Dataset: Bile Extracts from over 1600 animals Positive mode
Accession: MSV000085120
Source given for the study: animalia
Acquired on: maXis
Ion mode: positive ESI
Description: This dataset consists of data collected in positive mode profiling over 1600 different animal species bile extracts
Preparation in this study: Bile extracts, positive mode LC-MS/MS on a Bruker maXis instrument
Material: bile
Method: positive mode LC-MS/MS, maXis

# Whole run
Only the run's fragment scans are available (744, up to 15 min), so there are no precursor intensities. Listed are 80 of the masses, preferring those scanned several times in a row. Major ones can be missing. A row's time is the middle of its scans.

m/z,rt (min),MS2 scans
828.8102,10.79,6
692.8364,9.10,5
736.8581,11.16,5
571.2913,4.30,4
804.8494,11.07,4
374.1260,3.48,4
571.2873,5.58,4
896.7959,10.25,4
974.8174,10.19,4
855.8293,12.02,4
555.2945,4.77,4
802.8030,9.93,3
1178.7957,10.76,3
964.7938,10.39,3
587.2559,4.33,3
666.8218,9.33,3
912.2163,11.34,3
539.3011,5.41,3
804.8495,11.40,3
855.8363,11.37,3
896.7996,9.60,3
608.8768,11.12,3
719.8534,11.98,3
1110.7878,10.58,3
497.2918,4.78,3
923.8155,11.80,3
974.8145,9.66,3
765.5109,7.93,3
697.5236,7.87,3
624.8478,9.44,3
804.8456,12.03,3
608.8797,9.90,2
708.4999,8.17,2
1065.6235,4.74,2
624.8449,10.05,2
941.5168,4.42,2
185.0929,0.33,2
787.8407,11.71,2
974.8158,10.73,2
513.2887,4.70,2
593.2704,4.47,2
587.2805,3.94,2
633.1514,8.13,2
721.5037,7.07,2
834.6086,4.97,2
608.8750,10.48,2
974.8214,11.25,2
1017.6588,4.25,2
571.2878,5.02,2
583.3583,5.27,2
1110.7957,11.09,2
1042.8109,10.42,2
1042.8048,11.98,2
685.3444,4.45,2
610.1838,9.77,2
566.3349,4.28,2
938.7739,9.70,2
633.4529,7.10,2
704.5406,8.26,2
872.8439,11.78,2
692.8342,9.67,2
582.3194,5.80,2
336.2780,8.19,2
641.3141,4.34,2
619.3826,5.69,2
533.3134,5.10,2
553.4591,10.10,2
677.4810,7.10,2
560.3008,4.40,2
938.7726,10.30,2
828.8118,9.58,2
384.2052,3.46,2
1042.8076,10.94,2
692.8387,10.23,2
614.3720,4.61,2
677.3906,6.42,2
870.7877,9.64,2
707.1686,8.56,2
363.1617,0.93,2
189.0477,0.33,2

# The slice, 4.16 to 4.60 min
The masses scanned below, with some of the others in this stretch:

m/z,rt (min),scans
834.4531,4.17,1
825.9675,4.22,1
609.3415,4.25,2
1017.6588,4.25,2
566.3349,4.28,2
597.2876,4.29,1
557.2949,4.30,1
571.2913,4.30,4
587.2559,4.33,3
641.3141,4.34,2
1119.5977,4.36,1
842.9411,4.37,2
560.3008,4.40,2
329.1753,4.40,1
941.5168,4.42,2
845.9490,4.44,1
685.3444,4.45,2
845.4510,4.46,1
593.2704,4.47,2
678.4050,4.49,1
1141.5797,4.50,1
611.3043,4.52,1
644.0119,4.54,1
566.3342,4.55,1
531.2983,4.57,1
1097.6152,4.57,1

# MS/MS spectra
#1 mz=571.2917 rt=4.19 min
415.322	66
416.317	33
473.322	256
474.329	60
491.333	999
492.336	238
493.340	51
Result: Likely formula C27H48O9S ([M+Na]+, ion C27H48NaO9S+). (p = 0.99). Likely class: Steroids and steroid derivatives.
Assigned peaks:
  473.322: C27H46NaO5+ (loss of H2O4S)
  491.333: C27H48NaO6+ (loss of SO3)

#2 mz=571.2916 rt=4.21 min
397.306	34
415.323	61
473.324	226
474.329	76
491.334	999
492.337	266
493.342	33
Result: Likely formula C27H48O9S ([M+Na]+, ion C27H48NaO9S+). (p = 0.99). Likely class: Steroids and steroid derivatives.
Assigned peaks:
  415.323: C24H47O3S+ (loss of C3HNaO6)
  473.324: C27H46NaO5+ (loss of H2O4S)
  491.334: C27H48NaO6+ (loss of SO3)

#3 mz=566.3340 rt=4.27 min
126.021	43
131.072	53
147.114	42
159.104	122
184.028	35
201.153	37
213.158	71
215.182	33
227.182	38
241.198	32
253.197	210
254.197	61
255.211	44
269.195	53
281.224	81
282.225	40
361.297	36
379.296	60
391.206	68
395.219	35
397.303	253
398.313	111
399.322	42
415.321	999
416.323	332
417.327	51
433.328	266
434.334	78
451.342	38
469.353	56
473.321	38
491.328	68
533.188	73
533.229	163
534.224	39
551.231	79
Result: Elutes with scan 1, and the two masses fit one molecule, C27H48O9S, as [M+Na]+ there and [M+NH4]+ here. So this ion is probably C27H52NO9S+.
Assigned peaks:
  253.197: C16H29S+
  269.195: C16H29OS+
  281.224: C21H29+
  415.321: C24H47O3S+ (loss of C3H5NO6)
  469.353: C27H49O6+ (loss of H3NO3S)

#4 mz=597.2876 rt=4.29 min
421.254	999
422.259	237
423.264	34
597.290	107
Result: Likely taurodeoxycholic acid 3-sulfate, CC(CCC(=O)NCCS(=O)(=O)O)C1CCC2C3CCC4CC(OS(=O)(=O)O)CCC4(C)C3CC(O)C12C or a close isomer (C26H45NO9S2, [M+NH4]+). (p = 0.85). Likely class: Steroids and steroid derivatives. Another ion of the same compound would help confirm this.
Assigned peaks:
  421.254: C20H41N2O3S2+ (loss of C6H8O6)
  597.290: precursor

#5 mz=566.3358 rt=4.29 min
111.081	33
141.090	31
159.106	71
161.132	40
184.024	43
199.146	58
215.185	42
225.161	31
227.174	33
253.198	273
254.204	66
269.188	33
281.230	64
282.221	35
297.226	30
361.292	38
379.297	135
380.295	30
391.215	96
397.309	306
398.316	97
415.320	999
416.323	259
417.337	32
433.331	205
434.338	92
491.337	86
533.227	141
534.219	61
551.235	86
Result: Appears at about the same time as scan 1, and the two masses fit one molecule, C27H48O9S, as [M+Na]+ there and [M+NH4]+ here. [M+NH4]+ of C27H48O9S; a weak lead is 5beta-scymnol sulfate, CC(CCC(O)C(CO)COS(=O)(=O)O)C1CCC2C3C(O)CC4CC(O)CCC4(C)C3CC(O)C12C or something close to it. (p = 0.51). Likely class: Steroids and steroid derivatives.
Assigned peaks:
  184.024: C7H6NO5+
  199.146: C15H19+
  253.198: C16H29S+
  281.230: C18H33S+
  391.215: C19H35O6S+ (loss of C8H17NO3)
  397.309: C24H45O2S+ (loss of C3H7NO7)
  415.320: C24H47O3S+ (loss of C3H5NO6)
  433.331: C24H49O4S+ (loss of C3H3NO5)
  491.337: C26H51O6S+ (loss of CHNO3)
Chance of each structure for C27H48O9S [M+NH4]+:
  5beta-scymnol sulfate, CC(CCC(O)C(CO)COS(=O)(=O)O)C1CCC2C3C(O)CC4CC(O)CCC4(C)C3CC(O)C12C 0.18
  something else 0.82

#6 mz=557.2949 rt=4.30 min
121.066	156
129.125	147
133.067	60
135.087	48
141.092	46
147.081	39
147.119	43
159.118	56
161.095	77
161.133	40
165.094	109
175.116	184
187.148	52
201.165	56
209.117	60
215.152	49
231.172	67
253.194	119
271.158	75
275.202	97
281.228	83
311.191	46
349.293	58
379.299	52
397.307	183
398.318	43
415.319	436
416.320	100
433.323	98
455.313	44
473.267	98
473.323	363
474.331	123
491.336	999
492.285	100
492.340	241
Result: Tentative composition C27H48NaO8S+. What was isolated is the M+2 isotope of that ion. (p = 0.70)

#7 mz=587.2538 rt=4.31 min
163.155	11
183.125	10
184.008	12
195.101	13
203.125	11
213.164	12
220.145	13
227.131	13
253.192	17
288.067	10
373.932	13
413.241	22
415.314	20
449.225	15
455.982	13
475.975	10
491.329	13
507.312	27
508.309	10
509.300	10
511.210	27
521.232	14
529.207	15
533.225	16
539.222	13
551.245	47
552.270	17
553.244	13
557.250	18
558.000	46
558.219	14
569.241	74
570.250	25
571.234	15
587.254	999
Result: Neutral losses: H2O to 569.241, 3 H2O to 533.225. Small ions: 163.155 C6H19N4O+.

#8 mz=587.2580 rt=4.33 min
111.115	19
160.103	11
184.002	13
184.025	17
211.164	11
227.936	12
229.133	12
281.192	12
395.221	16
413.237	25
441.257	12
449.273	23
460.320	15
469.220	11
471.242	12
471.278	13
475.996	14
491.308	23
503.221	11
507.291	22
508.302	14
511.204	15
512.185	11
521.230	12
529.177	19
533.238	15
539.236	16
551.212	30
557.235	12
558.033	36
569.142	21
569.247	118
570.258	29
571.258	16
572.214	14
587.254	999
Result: Neutral losses: H2O to 569.247, HPO3 to 507.291.

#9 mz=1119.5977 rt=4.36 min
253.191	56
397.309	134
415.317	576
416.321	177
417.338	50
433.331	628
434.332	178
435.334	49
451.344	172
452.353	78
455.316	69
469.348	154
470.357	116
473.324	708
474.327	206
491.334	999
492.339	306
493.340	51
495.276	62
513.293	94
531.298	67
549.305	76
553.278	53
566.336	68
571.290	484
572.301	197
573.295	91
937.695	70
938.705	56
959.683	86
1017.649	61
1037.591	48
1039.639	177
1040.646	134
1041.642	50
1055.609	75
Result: Elutes with scan 5, and together they fit one molecule, C27H48O9S, as [M+NH4]+ there and [2M+Na]+ here. That would make the ion C54H96NaO18S2+.
Assigned peaks:
  1039.639: C54H96NaO15S+ (loss of SO3)

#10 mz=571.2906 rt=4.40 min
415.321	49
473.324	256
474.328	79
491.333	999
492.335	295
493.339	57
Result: Appears at about the same time as scan 5, and the two masses fit one molecule, C27H48O9S, as [M+NH4]+ there and [M+Na]+ here. So this ion is probably C27H48NaO9S+.
Assigned peaks:
  473.324: C27H46NaO5+ (loss of H2O4S)
  491.333: C27H48NaO6+ (loss of SO3)

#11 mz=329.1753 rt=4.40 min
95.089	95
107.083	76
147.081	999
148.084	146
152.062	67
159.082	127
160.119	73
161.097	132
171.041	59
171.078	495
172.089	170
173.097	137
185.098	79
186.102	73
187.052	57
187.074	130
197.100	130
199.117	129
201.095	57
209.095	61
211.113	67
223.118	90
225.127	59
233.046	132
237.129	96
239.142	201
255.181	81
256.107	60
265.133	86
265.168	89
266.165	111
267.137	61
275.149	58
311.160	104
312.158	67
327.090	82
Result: Tentative composition C20H25O4+. (p = 0.84).
Assigned peaks:
  147.081: C10H11O+ (loss of C10H14O3)
  159.082: C11H11O+ (loss of C9H14O3)
  161.097: C11H13O+ (loss of C9H12O3)
  173.097: C12H13O+ (loss of C8H12O3)
  187.074: C12H11O2+ (loss of C8H14O2)
  209.095: C15H13O+ (loss of C5H12O3)
  211.113: C15H15O+ (loss of C5H10O3)
  225.127: C16H17O+ (loss of C4H8O3)
  239.142: C17H19O+ (loss of C3H6O3)
  267.137: C18H19O2+ (loss of C2H6O2)

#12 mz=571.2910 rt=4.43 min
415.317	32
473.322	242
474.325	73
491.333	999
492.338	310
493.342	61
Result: Elutes with scan 5, and together they fit one molecule, C27H48O9S, as [M+NH4]+ there and [M+Na]+ here. That would make the ion C27H48NaO9S+.
Assigned peaks:
  473.322: C27H46NaO5+ (loss of H2O4S)
  491.333: C27H48NaO6+ (loss of SO3)

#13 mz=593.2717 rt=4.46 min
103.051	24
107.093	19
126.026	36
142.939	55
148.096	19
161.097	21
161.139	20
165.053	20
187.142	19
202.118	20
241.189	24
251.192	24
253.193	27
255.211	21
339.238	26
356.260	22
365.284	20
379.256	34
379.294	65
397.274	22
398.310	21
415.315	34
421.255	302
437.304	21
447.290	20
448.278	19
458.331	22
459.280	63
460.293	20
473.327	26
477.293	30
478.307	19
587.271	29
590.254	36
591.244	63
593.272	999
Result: Small ions: 161.139 C6H17N4O+, 148.096 C6H14NO3+.

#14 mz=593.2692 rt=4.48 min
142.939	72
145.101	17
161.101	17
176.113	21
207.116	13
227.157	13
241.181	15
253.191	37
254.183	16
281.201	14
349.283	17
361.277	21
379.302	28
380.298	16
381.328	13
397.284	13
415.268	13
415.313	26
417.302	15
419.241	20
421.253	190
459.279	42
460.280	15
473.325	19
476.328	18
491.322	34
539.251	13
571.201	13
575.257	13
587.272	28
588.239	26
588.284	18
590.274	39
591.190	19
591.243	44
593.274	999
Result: Tentative composition C32H42NaO9+. Another ion of the same compound would help confirm this.

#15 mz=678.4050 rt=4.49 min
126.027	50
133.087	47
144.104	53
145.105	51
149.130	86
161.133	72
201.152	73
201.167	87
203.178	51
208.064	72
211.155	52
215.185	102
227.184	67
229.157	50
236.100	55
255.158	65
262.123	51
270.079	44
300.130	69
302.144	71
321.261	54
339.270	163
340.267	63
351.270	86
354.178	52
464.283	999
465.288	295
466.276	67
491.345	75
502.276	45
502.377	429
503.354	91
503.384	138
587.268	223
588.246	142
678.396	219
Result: Neutral losses: C6H8O6 to 502.377. Small ions: 161.133 C12H17+.

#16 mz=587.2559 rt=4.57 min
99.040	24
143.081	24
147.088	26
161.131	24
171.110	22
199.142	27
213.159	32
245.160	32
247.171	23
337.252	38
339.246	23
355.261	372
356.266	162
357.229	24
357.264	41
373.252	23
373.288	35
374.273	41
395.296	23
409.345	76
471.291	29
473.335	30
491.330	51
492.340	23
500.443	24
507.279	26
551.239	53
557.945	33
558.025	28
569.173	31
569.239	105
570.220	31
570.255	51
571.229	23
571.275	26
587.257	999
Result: Tentative composition C30H44KO9+. Another ion of the same compound would help confirm this.

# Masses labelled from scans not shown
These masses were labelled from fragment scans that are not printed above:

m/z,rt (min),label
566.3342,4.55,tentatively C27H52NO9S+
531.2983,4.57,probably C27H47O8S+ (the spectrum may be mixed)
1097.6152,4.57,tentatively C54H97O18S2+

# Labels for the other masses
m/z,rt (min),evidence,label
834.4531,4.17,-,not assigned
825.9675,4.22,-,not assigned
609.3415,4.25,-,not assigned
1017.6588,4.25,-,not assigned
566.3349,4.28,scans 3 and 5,"tentatively 5beta-scymnol sulfate or an isomer, C27H48O9S [M+NH4]+"
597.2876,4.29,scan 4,"likely taurodeoxycholic acid 3-sulfate or an isomer, C26H45NO9S2 [M+NH4]+"
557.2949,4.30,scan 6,perhaps an isotope peak of C27H48NaO8S+
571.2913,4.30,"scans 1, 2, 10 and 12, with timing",probably [M+Na]+ of the molecule that gives 566.3349 (tentatively 5beta-scymnol sulfate or an isomer)
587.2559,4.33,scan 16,tentatively C30H44KO9+
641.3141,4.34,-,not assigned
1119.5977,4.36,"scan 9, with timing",probably [2M+Na]+ of the molecule that gives 566.3349 (tentatively 5beta-scymnol sulfate or an isomer)
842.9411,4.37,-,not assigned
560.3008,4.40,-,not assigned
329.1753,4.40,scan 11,tentatively C20H25O4+
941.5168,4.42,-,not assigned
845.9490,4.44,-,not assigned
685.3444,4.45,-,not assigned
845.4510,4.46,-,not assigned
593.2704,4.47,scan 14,tentatively C32H42NaO9+
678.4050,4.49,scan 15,not assigned
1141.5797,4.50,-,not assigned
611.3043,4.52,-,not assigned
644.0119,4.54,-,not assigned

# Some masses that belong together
- At 4.28 min, 3 masses probably come from one molecule, tentatively 5beta-scymnol sulfate or an isomer (C27H48O9S): 566.3349 [M+NH4]+, 571.2913 [M+Na]+ and 1119.5977 [2M+Na]+.